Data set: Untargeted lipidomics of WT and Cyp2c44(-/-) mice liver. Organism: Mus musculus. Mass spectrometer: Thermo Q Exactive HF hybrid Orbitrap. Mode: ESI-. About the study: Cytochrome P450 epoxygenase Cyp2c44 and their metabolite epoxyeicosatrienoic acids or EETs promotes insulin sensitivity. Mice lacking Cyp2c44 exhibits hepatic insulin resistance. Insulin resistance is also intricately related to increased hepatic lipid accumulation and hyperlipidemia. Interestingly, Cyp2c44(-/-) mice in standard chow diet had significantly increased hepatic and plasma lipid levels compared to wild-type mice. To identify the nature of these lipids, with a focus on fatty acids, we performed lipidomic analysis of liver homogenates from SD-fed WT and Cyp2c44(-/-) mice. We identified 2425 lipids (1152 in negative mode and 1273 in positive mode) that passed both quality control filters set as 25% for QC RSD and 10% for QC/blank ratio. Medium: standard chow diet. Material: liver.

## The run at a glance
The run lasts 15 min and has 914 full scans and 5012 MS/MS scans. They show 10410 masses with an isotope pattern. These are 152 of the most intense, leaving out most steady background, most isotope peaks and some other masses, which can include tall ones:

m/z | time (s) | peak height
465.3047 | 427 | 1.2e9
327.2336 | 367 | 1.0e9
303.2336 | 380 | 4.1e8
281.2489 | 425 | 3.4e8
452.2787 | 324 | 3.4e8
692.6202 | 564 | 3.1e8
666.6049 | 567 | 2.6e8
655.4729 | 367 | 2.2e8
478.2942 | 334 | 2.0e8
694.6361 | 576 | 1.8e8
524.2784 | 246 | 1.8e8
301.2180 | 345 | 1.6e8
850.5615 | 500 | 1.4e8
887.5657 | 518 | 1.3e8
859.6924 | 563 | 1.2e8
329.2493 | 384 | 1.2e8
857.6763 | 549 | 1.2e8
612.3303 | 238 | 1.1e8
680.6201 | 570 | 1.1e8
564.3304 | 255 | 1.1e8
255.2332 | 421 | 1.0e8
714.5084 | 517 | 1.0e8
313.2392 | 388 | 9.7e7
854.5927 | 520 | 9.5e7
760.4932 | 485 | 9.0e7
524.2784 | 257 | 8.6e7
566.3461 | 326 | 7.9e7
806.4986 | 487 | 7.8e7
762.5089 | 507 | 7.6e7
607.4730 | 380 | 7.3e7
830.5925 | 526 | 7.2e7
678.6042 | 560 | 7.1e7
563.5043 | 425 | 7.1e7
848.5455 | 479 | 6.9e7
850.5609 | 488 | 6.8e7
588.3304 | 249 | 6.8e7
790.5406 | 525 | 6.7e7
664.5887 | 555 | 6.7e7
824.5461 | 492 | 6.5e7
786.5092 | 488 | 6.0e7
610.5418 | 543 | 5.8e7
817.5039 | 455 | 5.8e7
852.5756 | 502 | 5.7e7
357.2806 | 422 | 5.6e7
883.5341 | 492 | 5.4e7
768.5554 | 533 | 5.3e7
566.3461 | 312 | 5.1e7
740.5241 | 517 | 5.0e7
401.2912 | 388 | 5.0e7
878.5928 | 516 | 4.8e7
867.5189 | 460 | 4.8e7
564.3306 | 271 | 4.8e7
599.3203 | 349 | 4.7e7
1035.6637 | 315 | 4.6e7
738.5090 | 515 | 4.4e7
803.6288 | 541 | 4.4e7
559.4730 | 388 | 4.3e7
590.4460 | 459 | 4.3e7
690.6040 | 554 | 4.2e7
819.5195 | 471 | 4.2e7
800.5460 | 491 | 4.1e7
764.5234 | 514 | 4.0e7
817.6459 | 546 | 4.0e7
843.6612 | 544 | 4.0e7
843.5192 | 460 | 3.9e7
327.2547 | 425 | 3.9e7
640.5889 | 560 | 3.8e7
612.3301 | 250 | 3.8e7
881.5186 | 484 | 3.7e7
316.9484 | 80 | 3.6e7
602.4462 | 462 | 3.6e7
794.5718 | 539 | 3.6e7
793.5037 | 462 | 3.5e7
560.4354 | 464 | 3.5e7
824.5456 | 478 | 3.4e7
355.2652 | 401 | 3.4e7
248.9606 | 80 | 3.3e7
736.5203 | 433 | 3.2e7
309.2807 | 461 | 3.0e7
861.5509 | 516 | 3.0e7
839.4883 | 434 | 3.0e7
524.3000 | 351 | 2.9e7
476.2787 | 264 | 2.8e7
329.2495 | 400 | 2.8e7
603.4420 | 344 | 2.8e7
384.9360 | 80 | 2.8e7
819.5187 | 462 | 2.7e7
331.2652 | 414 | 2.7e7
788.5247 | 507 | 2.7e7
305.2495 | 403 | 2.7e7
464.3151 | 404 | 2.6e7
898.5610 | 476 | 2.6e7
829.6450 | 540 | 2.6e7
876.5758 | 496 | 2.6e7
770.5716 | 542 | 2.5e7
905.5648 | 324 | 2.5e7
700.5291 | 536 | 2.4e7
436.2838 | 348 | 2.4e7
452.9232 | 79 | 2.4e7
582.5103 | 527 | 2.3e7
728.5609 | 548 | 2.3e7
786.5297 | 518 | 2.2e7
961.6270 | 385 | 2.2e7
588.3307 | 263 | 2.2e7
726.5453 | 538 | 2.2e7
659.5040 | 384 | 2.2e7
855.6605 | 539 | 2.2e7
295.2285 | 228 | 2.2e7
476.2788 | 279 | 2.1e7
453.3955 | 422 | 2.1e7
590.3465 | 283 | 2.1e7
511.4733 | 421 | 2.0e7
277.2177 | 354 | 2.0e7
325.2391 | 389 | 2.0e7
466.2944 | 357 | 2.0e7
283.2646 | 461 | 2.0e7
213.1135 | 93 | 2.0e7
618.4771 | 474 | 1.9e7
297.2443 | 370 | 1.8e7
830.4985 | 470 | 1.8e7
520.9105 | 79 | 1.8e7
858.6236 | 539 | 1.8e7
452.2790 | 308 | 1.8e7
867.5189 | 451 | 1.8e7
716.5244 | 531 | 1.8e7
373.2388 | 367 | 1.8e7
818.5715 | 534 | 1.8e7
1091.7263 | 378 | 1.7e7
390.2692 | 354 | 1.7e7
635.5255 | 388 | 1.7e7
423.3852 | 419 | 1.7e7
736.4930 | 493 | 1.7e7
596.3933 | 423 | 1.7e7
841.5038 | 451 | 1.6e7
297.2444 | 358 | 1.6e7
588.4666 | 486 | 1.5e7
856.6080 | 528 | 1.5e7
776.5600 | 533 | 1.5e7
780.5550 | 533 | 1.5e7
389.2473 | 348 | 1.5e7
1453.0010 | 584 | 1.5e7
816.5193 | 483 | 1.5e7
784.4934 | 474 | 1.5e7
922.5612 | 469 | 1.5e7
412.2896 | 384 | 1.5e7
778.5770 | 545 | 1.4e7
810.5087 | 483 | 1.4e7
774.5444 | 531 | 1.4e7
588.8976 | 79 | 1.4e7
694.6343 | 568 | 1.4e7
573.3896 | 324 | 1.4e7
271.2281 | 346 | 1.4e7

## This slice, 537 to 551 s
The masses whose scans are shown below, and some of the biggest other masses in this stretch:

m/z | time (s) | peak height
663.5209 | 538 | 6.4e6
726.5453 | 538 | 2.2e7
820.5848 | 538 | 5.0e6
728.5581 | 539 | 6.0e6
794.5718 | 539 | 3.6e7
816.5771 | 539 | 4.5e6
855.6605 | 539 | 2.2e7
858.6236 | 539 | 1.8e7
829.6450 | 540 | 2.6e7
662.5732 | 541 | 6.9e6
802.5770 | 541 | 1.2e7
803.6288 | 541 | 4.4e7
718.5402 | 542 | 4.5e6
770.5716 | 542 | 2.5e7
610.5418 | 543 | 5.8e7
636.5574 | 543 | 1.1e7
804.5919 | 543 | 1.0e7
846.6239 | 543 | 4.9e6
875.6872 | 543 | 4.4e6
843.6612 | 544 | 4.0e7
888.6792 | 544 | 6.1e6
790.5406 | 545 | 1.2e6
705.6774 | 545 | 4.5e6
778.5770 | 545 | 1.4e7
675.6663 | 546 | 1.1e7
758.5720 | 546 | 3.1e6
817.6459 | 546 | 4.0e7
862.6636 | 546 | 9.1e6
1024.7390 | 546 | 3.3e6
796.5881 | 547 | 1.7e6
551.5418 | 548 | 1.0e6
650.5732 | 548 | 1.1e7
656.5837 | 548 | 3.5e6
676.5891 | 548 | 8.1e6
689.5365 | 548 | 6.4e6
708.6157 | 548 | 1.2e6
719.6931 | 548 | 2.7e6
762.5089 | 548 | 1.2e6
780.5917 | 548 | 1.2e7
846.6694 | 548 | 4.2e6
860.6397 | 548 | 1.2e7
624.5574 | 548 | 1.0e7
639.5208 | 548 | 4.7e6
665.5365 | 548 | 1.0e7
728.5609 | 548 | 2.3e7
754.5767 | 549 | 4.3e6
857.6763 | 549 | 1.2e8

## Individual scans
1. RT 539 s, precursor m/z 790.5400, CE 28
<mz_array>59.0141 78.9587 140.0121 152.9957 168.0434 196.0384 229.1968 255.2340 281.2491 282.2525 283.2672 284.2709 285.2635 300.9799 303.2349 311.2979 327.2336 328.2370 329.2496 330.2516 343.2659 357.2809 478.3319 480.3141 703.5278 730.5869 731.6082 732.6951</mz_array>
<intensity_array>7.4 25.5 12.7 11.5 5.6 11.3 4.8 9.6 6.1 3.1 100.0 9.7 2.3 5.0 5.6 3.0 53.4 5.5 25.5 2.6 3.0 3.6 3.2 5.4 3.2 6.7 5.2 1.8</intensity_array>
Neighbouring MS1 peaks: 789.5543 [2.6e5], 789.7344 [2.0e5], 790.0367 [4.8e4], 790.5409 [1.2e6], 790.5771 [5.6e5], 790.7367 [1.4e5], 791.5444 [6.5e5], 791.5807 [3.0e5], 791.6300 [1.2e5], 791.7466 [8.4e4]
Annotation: Lipid: PE 18:1_22:5 (C45H78NO8P, [M-H]-).
Assigned peaks: m/z 59.0141 C2H3O2-; m/z 78.9587 O3P-; m/z 140.0121 C2H7NO4P-; m/z 152.9957 C3H6O5P-; m/z 168.0434 C4H11NO4P-; m/z 196.0384 C5H11NO5P-; m/z 229.1968 C17H25-; m/z 255.2340 C16H31O2-; m/z 281.2491 C18H33O2-; m/z 327.2336 C22H31O2-; m/z 329.2496 C22H33O2-; m/z 480.3141 C30H42NO4-

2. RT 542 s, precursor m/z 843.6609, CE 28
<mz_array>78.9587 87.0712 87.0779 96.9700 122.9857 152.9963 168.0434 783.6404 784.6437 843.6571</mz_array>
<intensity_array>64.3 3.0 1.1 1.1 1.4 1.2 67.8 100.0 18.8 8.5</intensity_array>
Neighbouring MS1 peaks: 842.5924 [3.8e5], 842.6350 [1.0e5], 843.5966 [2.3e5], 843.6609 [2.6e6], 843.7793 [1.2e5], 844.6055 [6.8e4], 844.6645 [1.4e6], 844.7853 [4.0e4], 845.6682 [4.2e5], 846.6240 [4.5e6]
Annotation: Lipid: SM 41:2;O2 (C46H91N2O6P, [M+HCOO]-).
Assigned peaks: m/z 78.9587 O3P-; m/z 168.0434 C4H11NO4P-; m/z 783.6404 C45H88N2O6P- (loss of C2H4O2); m/z 843.6571 C47H92N2O8P- precursor

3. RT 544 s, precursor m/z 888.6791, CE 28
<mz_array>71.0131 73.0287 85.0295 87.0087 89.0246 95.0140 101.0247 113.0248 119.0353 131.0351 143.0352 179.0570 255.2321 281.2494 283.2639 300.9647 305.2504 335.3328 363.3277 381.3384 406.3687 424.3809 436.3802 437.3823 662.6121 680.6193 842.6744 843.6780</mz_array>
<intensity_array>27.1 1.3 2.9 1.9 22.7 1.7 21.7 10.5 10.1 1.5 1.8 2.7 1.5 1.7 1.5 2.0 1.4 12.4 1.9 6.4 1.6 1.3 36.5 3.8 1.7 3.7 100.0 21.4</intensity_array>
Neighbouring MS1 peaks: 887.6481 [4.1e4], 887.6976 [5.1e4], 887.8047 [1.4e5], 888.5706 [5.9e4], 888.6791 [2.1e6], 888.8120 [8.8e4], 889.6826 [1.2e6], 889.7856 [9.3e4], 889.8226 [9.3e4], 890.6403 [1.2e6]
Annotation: Ion formula C49H94NO12-; adduct and structure open.
Assigned peaks: m/z 71.0131 C3H3O2-; m/z 89.0246 C3H5O3-; m/z 101.0247 C4H5O3-; m/z 113.0248 C5H5O3-; m/z 119.0353 C4H7O4-; m/z 335.3328 C23H43O-; m/z 381.3384 C24H45O3-; m/z 436.3802 C27H50NO3-; m/z 842.6744 C48H92NO10- (loss of CH2O2)

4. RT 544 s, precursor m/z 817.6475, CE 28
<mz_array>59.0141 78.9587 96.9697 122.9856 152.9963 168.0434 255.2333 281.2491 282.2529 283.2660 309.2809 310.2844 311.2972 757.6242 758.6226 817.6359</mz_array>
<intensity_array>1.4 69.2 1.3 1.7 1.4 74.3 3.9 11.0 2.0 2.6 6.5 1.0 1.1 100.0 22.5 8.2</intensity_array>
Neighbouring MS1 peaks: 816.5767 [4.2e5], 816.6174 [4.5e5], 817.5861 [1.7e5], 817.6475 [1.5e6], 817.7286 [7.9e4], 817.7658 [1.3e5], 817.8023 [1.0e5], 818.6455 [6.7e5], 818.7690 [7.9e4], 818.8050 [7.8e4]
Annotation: [M+HCOO]- of SM 39:1;O2, C44H89N2O6P (rule-based lipid annotation).
Assigned peaks: m/z 78.9587 O3P-; m/z 168.0434 C4H11NO4P-; m/z 281.2491 C18H33O2-; m/z 309.2809 C20H37O2-; m/z 757.6242 C43H86N2O6P- (loss of C2H4O2); m/z 817.6359 C45H90N2O8P- precursor

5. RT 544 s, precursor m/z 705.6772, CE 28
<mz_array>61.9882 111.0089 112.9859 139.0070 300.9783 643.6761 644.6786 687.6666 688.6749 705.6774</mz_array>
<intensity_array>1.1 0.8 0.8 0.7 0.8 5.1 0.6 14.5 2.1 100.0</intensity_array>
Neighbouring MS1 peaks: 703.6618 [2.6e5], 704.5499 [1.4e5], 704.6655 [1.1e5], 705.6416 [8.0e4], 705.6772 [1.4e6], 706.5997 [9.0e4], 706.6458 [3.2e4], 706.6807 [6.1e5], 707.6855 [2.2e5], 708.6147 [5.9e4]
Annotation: Likely formula C46H90O4 ([M-H]-, ion C46H89O4-). Class: Fatty Acyls.
Assigned peaks: m/z 111.0089 C5H3O3-; m/z 643.6761 C45H87O- (loss of CH2O3); m/z 687.6666 C46H87O3- (loss of H2O); m/z 705.6774 C46H89O4- precursor

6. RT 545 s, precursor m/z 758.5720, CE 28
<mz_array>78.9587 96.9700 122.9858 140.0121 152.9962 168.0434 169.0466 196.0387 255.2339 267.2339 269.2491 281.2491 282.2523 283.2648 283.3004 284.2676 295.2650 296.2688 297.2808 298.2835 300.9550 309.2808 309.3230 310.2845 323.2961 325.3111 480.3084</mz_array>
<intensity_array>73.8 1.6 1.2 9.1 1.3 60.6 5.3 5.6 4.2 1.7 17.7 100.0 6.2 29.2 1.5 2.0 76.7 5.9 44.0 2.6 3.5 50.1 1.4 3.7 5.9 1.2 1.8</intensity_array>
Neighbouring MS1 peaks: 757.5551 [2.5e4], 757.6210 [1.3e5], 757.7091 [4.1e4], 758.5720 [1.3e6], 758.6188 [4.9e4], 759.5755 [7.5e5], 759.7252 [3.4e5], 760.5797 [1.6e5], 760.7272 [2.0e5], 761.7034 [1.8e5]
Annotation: Fragments are those of a phosphatidylethanolamine. Mass fits PE 37:1, C42H82NO8P, as [M-H]-.
Assigned peaks: m/z 78.9587 O3P-; m/z 140.0121 C2H7NO4P-; m/z 168.0434 C4H11NO4P-; m/z 196.0387 C5H11NO5P-; m/z 255.2339 C16H31O2-; m/z 269.2491 C17H33O2-; m/z 281.2491 C18H33O2-; m/z 283.2648 C18H35O2-; m/z 295.2650 C19H35O2-; m/z 297.2808 C19H37O2-; m/z 309.2808 C20H37O2-; m/z 323.2961 C21H39O2-

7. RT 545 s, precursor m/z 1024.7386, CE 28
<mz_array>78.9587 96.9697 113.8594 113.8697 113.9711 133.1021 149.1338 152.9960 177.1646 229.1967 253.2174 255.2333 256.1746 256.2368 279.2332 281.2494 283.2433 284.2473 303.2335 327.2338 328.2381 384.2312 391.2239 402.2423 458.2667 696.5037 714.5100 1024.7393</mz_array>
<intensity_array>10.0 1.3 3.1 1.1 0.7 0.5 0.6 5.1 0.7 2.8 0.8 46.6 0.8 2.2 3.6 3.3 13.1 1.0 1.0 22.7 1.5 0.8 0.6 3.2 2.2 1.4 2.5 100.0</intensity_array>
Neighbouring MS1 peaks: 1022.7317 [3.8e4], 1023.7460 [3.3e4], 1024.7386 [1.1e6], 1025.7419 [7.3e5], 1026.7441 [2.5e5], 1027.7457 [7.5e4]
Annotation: Likely formula C61H104NO9P ([M-H]-, ion C61H103NO9P-). Class: Glycerophospholipids.
Ranked candidates for C61H104NO9P [M-H]-: CCC=CCC=CCC=CCC=CCC=CCC=CCCC(=O)OC(COC(=O)CCCCCCCCCCCCCCC)COP(=O)(O)OCCNC(=O)CCCCCCCC=CCC=CCCCCC (44%); CCC=CCC=CCC=CCC=CCC=CCC=CCCC(=O)OCC(COP(=O)(O)OCCNC(=O)CCCCCCCC=CCC=CCCCCC)OC(=O)CCCCCCCCCCCCCCC (21%); other (35%)
Assigned peaks: m/z 78.9587 O3P-; m/z 152.9960 C3H6O5P-; m/z 229.1967 C17H25-; m/z 255.2333 C16H31O2-; m/z 279.2332 C18H31O2-; m/z 281.2494 C18H33O2-; m/z 283.2433 C21H31-; m/z 327.2338 C22H31O2-; m/z 402.2423 C20H37NO5P-; m/z 458.2667 C23H41NO6P-; m/z 1024.7393 C61H103NO9P- precursor

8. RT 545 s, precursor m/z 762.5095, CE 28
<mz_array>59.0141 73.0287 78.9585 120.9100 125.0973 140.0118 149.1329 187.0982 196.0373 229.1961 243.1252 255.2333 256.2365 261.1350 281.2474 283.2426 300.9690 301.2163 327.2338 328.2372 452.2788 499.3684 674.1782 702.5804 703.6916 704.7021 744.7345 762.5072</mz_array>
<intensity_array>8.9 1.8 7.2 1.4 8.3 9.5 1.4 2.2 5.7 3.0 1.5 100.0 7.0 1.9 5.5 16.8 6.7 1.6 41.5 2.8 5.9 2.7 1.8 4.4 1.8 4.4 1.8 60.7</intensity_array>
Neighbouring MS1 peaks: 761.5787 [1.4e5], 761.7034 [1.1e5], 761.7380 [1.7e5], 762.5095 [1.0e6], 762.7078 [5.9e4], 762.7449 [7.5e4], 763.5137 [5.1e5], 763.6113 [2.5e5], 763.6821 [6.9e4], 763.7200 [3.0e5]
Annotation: The fragments point to phosphatidylethanolamine: PE 16:0_22:6, C43H74NO8P, [M-H]-. Chain lengths come from the fragments; sn-positions and double-bond positions are open.
Assigned peaks: m/z 59.0141 C2H3O2-; m/z 78.9585 O3P-; m/z 125.0973 C8H13O-; m/z 140.0118 C2H7NO4P-; m/z 196.0373 C5H11NO5P-; m/z 255.2333 C16H31O2-; m/z 283.2426 C21H31-; m/z 327.2338 C22H31O2-; m/z 452.2788 C21H43NO7P-; m/z 762.5072 C43H73NO8P- precursor

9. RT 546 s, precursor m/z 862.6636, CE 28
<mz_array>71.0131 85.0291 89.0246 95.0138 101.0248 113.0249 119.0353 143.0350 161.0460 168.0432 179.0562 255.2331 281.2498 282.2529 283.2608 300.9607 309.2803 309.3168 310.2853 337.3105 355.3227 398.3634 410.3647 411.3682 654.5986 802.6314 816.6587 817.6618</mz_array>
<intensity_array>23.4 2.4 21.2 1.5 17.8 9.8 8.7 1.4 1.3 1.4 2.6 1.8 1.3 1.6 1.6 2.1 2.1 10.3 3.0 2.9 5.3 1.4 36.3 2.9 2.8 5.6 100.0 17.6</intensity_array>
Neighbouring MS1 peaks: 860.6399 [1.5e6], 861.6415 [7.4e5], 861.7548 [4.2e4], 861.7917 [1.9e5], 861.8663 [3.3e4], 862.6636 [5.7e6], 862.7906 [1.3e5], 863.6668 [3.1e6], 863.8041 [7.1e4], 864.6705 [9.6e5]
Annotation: Ion formula C47H92NO12-; adduct and structure open.
Assigned peaks: m/z 71.0131 C3H3O2-; m/z 89.0246 C3H5O3-; m/z 101.0248 C4H5O3-; m/z 113.0249 C5H5O3-; m/z 119.0353 C4H7O4-; m/z 309.3168 C21H41O-; m/z 355.3227 C22H43O3-; m/z 410.3647 C25H48NO3-; m/z 816.6587 C46H90NO10- (loss of CH2O2)

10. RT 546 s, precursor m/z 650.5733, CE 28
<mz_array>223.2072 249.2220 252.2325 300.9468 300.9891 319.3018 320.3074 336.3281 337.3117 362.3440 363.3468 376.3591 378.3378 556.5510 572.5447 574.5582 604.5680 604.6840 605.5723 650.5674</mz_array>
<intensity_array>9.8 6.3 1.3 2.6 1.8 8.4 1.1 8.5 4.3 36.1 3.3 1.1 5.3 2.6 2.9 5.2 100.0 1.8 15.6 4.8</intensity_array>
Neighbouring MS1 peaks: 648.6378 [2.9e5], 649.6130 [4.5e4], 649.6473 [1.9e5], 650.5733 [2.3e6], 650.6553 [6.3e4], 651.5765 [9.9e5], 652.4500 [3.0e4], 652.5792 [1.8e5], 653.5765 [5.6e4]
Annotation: Ion formula C40H76NO5-; adduct and structure open. Class: Sphingolipids.
Assigned peaks: m/z 223.2072 C15H27O-; m/z 249.2220 C17H29O-; m/z 319.3018 C22H39O-; m/z 336.3281 C22H42NO-; m/z 337.3117 C22H41O2-; m/z 362.3440 C24H44NO-; m/z 378.3378 C24H44NO2-; m/z 574.5582 C38H72NO2- (loss of C2H4O3); m/z 604.5680 C39H74NO3- (loss of CH2O2); m/z 650.5674 C40H76NO5- precursor

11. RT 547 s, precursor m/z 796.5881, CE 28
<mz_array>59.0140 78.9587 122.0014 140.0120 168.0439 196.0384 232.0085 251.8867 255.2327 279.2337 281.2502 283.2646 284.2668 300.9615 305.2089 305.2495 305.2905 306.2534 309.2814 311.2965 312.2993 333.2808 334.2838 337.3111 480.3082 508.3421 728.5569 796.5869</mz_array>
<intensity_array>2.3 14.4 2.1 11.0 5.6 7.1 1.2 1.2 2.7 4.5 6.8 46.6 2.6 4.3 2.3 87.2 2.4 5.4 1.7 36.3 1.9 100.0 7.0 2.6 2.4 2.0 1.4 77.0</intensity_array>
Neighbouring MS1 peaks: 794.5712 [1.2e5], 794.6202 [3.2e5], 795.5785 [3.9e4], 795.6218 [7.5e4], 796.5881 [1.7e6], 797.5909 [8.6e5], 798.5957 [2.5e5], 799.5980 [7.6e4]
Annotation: Fragments are those of a phosphatidylethanolamine. Mass fits PE 40:3, C45H84NO8P, as [M-H]-.
Assigned peaks: m/z 78.9587 O3P-; m/z 140.0120 C2H7NO4P-; m/z 168.0439 C4H11NO4P-; m/z 196.0384 C5H11NO5P-; m/z 279.2337 C18H31O2-; m/z 281.2502 C18H33O2-; m/z 283.2646 C18H35O2-; m/z 305.2495 C20H33O2-; m/z 311.2965 C20H39O2-; m/z 333.2808 C22H37O2-; m/z 796.5869 C45H83NO8P- precursor

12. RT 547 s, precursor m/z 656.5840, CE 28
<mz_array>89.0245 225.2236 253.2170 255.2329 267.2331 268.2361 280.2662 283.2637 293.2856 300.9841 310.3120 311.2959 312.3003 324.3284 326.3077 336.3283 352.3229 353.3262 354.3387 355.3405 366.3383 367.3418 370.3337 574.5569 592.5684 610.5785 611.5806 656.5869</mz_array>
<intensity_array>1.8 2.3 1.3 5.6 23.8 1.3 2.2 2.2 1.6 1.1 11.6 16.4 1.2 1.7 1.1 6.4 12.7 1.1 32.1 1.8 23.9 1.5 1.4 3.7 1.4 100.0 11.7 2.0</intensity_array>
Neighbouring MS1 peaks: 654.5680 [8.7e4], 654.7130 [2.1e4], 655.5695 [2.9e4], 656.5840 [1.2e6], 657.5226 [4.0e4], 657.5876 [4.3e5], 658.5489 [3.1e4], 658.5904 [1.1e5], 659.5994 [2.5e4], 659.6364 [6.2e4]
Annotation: Ion formula C39H78NO6-; adduct and structure open. Class: Sphingolipids.
Assigned peaks: m/z 255.2329 C16H31O2-; m/z 267.2331 C17H31O2-; m/z 310.3120 C20H40NO-; m/z 311.2959 C20H39O2-; m/z 336.3283 C22H42NO-; m/z 352.3229 C22H42NO2-; m/z 354.3387 C22H44NO2-; m/z 366.3383 C23H44NO2-; m/z 610.5785 C38H76NO4- (loss of CH2O2); m/z 656.5869 C39H78NO6- precursor

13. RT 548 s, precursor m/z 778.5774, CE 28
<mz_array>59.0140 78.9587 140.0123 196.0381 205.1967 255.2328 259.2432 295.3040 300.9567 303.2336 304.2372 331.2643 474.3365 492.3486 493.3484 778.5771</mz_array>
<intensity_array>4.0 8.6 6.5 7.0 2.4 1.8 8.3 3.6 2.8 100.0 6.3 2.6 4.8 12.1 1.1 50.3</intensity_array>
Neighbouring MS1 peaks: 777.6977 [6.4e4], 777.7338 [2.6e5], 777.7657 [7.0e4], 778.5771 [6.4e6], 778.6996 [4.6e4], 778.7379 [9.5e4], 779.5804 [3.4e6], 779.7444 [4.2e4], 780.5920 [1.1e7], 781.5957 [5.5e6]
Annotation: Likely formula C45H82NO7P ([M-H]-, ion C45H81NO7P-). Class: Glycerophospholipids.
Assigned peaks: m/z 78.9587 O3P-; m/z 140.0123 C2H7NO4P-; m/z 196.0381 C5H11NO5P-; m/z 259.2432 C19H31-; m/z 303.2336 C20H31O2-; m/z 474.3365 C25H49NO5P-; m/z 492.3486 C25H51NO6P-; m/z 778.5771 C45H81NO7P- precursor

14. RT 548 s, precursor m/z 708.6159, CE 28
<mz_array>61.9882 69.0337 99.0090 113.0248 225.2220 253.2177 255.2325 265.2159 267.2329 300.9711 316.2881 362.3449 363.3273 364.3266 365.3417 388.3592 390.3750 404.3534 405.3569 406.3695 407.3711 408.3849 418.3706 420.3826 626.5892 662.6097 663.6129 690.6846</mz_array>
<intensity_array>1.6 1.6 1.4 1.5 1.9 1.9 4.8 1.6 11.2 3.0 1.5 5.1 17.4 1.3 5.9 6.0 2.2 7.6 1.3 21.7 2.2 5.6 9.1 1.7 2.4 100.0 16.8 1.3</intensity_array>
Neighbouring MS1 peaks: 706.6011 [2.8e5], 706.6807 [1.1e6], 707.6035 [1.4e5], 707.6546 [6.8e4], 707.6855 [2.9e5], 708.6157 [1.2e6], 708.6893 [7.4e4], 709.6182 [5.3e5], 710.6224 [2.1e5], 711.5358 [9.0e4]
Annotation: Ion formula C43H82NO6-; adduct and structure open. Class: Sphingolipids.
Assigned peaks: m/z 255.2325 C16H31O2-; m/z 267.2329 C17H31O2-; m/z 362.3449 C24H44NO-; m/z 363.3273 C24H43O2-; m/z 365.3417 C24H45O2-; m/z 388.3592 C26H46NO-; m/z 404.3534 C26H46NO2-; m/z 406.3695 C26H48NO2-; m/z 408.3849 C26H50NO2-; m/z 418.3706 C27H48NO2-; m/z 662.6097 C42H80NO4- (loss of CH2O2)

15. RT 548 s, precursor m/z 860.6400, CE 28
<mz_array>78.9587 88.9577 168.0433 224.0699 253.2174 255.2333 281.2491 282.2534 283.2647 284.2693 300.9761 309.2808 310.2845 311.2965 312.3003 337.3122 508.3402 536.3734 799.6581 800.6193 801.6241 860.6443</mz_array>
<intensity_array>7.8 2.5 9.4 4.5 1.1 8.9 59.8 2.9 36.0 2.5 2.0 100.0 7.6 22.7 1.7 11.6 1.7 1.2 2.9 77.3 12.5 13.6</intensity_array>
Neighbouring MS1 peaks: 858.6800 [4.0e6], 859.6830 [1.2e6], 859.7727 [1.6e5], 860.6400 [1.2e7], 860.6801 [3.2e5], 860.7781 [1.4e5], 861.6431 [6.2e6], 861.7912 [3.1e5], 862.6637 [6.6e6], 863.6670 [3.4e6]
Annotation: Lipid: PC 38:1 (C46H90NO8P, [M+HCOO]-).
Assigned peaks: m/z 78.9587 O3P-; m/z 168.0433 C4H11NO4P-; m/z 224.0699 C7H15NO5P-; m/z 255.2333 C16H31O2-; m/z 281.2491 C18H33O2-; m/z 283.2647 C18H35O2-; m/z 309.2808 C20H37O2-; m/z 311.2965 C20H39O2-; m/z 337.3122 C22H41O2-; m/z 800.6193 C45H87NO8P- (loss of C2H4O2); m/z 860.6443 C47H91NO10P- precursor

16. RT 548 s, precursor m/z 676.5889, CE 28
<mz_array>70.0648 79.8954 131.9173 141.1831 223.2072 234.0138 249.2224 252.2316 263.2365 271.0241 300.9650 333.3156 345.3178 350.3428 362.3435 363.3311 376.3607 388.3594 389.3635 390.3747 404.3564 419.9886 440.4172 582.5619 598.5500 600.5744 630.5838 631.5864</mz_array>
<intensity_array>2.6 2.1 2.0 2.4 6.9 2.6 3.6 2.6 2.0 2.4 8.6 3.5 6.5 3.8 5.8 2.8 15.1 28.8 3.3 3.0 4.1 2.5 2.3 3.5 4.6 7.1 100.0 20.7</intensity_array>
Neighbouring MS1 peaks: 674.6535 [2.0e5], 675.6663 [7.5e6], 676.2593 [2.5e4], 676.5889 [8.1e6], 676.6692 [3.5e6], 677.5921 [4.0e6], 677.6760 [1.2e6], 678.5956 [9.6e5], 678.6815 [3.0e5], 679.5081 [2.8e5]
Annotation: Ion formula C42H78NO5-; adduct and structure open. Class: Sphingolipids.
Assigned peaks: m/z 223.2072 C15H27O-; m/z 345.3178 C24H41O-; m/z 362.3435 C24H44NO-; m/z 376.3607 C25H46NO-; m/z 388.3594 C26H46NO-; m/z 600.5744 C40H74NO2- (loss of C2H4O3); m/z 630.5838 C41H76NO3- (loss of CH2O2)

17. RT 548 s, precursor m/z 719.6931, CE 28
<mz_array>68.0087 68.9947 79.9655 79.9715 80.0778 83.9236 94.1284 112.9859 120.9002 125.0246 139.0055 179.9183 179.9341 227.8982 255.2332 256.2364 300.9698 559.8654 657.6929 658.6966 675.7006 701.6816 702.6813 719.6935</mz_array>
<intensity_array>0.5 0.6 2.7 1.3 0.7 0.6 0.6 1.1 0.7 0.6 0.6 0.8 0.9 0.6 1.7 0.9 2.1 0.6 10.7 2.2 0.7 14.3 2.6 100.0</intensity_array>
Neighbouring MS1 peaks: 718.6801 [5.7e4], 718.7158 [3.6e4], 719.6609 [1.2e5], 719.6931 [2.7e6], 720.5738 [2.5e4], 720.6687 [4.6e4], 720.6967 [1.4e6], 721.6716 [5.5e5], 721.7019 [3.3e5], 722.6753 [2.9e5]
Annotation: Likely formula C47H92O4 ([M-H]-, ion C47H91O4-). Class: Fatty Acyls.
Ranked candidates for C47H92O4 [M-H]-: heptatetracontanedioic acid, O=C(O)CCCCCCCCCCCCCCCCCCCCCCCCCCCCCCCCCCCCCCCCCCCCCC(=O)O (14%); 2,2-bis(18-methylnonadecyl)heptanedioic acid, CC(C)CCCCCCCCCCCCCCCCCC(CCCCCCCCCCCCCCCCCC(C)C)(CCCCC(=O)O)C(=O)O (8%); other (78%)
Assigned peaks: m/z 125.0246 C6H5O3-; m/z 255.2332 C16H31O2-; m/z 657.6929 C46H89O- (loss of CH2O3); m/z 675.7006 C46H91O2- (loss of CO2); m/z 701.6816 C47H89O3- (loss of H2O); m/z 719.6935 C47H91O4- precursor

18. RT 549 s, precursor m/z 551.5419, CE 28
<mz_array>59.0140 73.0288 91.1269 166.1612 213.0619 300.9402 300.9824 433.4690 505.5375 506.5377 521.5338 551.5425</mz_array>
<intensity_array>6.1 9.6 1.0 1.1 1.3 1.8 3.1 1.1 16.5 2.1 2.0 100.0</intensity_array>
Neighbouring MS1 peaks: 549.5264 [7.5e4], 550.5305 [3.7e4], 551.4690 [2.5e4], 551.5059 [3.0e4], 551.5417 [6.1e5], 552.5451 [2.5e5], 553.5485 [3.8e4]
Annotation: Neutral losses: CH2O2 to 505.5375. By mass alone: 59.0140 C2H3O2-.

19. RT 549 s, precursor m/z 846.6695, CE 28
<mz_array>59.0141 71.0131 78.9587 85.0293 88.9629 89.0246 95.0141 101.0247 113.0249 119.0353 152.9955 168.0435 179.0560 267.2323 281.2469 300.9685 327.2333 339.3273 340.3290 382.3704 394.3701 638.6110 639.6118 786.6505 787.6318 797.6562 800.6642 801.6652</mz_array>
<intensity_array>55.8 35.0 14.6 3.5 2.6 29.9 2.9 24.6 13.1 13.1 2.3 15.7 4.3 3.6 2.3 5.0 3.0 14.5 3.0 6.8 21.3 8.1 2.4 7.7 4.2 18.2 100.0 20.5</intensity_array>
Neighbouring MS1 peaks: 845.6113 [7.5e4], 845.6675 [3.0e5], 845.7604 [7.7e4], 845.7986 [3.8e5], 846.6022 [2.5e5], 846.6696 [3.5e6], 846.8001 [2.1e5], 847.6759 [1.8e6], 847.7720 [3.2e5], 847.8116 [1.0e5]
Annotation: Best ion formula, uncertain: C47H92NO11-. Class: Fatty Acyls.
Assigned peaks: m/z 59.0141 C2H3O2-; m/z 71.0131 C3H3O2-; m/z 89.0246 C3H5O3-; m/z 101.0247 C4H5O3-; m/z 113.0249 C5H5O3-; m/z 119.0353 C4H7O4-; m/z 168.0435 C8H8O4-•; m/z 179.0560 C6H11O6-; m/z 339.3273 C22H43O2-; m/z 382.3704 C24H48NO2-; m/z 394.3701 C25H48NO2-; m/z 638.6110 C40H80NO4-; m/z 786.6505 C45H88NO9- (loss of C2H4O2); m/z 787.6318 C45H87O10- (loss of C2H5NO); m/z 800.6642 C46H90NO9- (loss of CH2O2)

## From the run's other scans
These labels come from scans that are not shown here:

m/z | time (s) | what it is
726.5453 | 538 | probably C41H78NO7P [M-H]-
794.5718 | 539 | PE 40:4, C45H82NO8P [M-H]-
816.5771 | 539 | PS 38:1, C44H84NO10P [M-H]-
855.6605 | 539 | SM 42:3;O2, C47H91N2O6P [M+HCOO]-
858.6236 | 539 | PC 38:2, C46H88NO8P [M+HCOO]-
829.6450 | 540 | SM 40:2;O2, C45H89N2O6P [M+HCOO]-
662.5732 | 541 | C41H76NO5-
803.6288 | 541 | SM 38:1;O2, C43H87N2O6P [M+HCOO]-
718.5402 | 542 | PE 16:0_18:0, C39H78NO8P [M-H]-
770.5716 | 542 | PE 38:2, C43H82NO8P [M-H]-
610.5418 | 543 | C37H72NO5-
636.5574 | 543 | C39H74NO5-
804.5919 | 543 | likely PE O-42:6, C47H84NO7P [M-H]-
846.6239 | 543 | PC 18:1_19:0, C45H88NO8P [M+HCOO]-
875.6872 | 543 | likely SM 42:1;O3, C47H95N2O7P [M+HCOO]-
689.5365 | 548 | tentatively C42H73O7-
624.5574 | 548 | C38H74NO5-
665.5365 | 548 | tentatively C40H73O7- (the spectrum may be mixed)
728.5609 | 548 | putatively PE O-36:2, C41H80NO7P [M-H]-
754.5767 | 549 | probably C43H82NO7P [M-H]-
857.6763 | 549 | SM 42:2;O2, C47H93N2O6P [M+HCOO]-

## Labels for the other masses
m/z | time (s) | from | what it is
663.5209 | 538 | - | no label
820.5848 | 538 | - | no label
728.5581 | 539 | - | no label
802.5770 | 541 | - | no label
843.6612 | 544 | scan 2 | SM 41:2;O2, C46H91N2O6P [M+HCOO]-
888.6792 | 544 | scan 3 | C49H94NO12-
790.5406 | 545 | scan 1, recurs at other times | PE 18:1_22:5, C45H78NO8P [M-H]- (perhaps background, or a peak's tail)
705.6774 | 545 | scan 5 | probably C46H90O4 [M-H]-
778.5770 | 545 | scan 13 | probably C45H82NO7P [M-H]-
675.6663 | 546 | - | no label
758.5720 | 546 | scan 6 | PE 37:1, C42H82NO8P [M-H]-
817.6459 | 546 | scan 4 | SM 39:1;O2, C44H89N2O6P [M+HCOO]-
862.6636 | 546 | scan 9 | C47H92NO12-
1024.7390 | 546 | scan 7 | probably C61H104NO9P [M-H]-
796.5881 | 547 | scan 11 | PE 40:3, C45H84NO8P [M-H]-
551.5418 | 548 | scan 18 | no label
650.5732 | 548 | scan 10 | C40H76NO5-
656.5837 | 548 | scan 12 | C39H78NO6-
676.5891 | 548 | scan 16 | C42H78NO5-
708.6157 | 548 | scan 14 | C43H82NO6-
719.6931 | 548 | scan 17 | probably C47H92O4 [M-H]-
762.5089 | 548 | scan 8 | PE 16:0_22:6, C43H74NO8P [M-H]-
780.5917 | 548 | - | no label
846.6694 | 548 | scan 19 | tentatively C47H92NO11-
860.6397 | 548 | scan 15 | PC 38:1, C46H90NO8P [M+HCOO]-
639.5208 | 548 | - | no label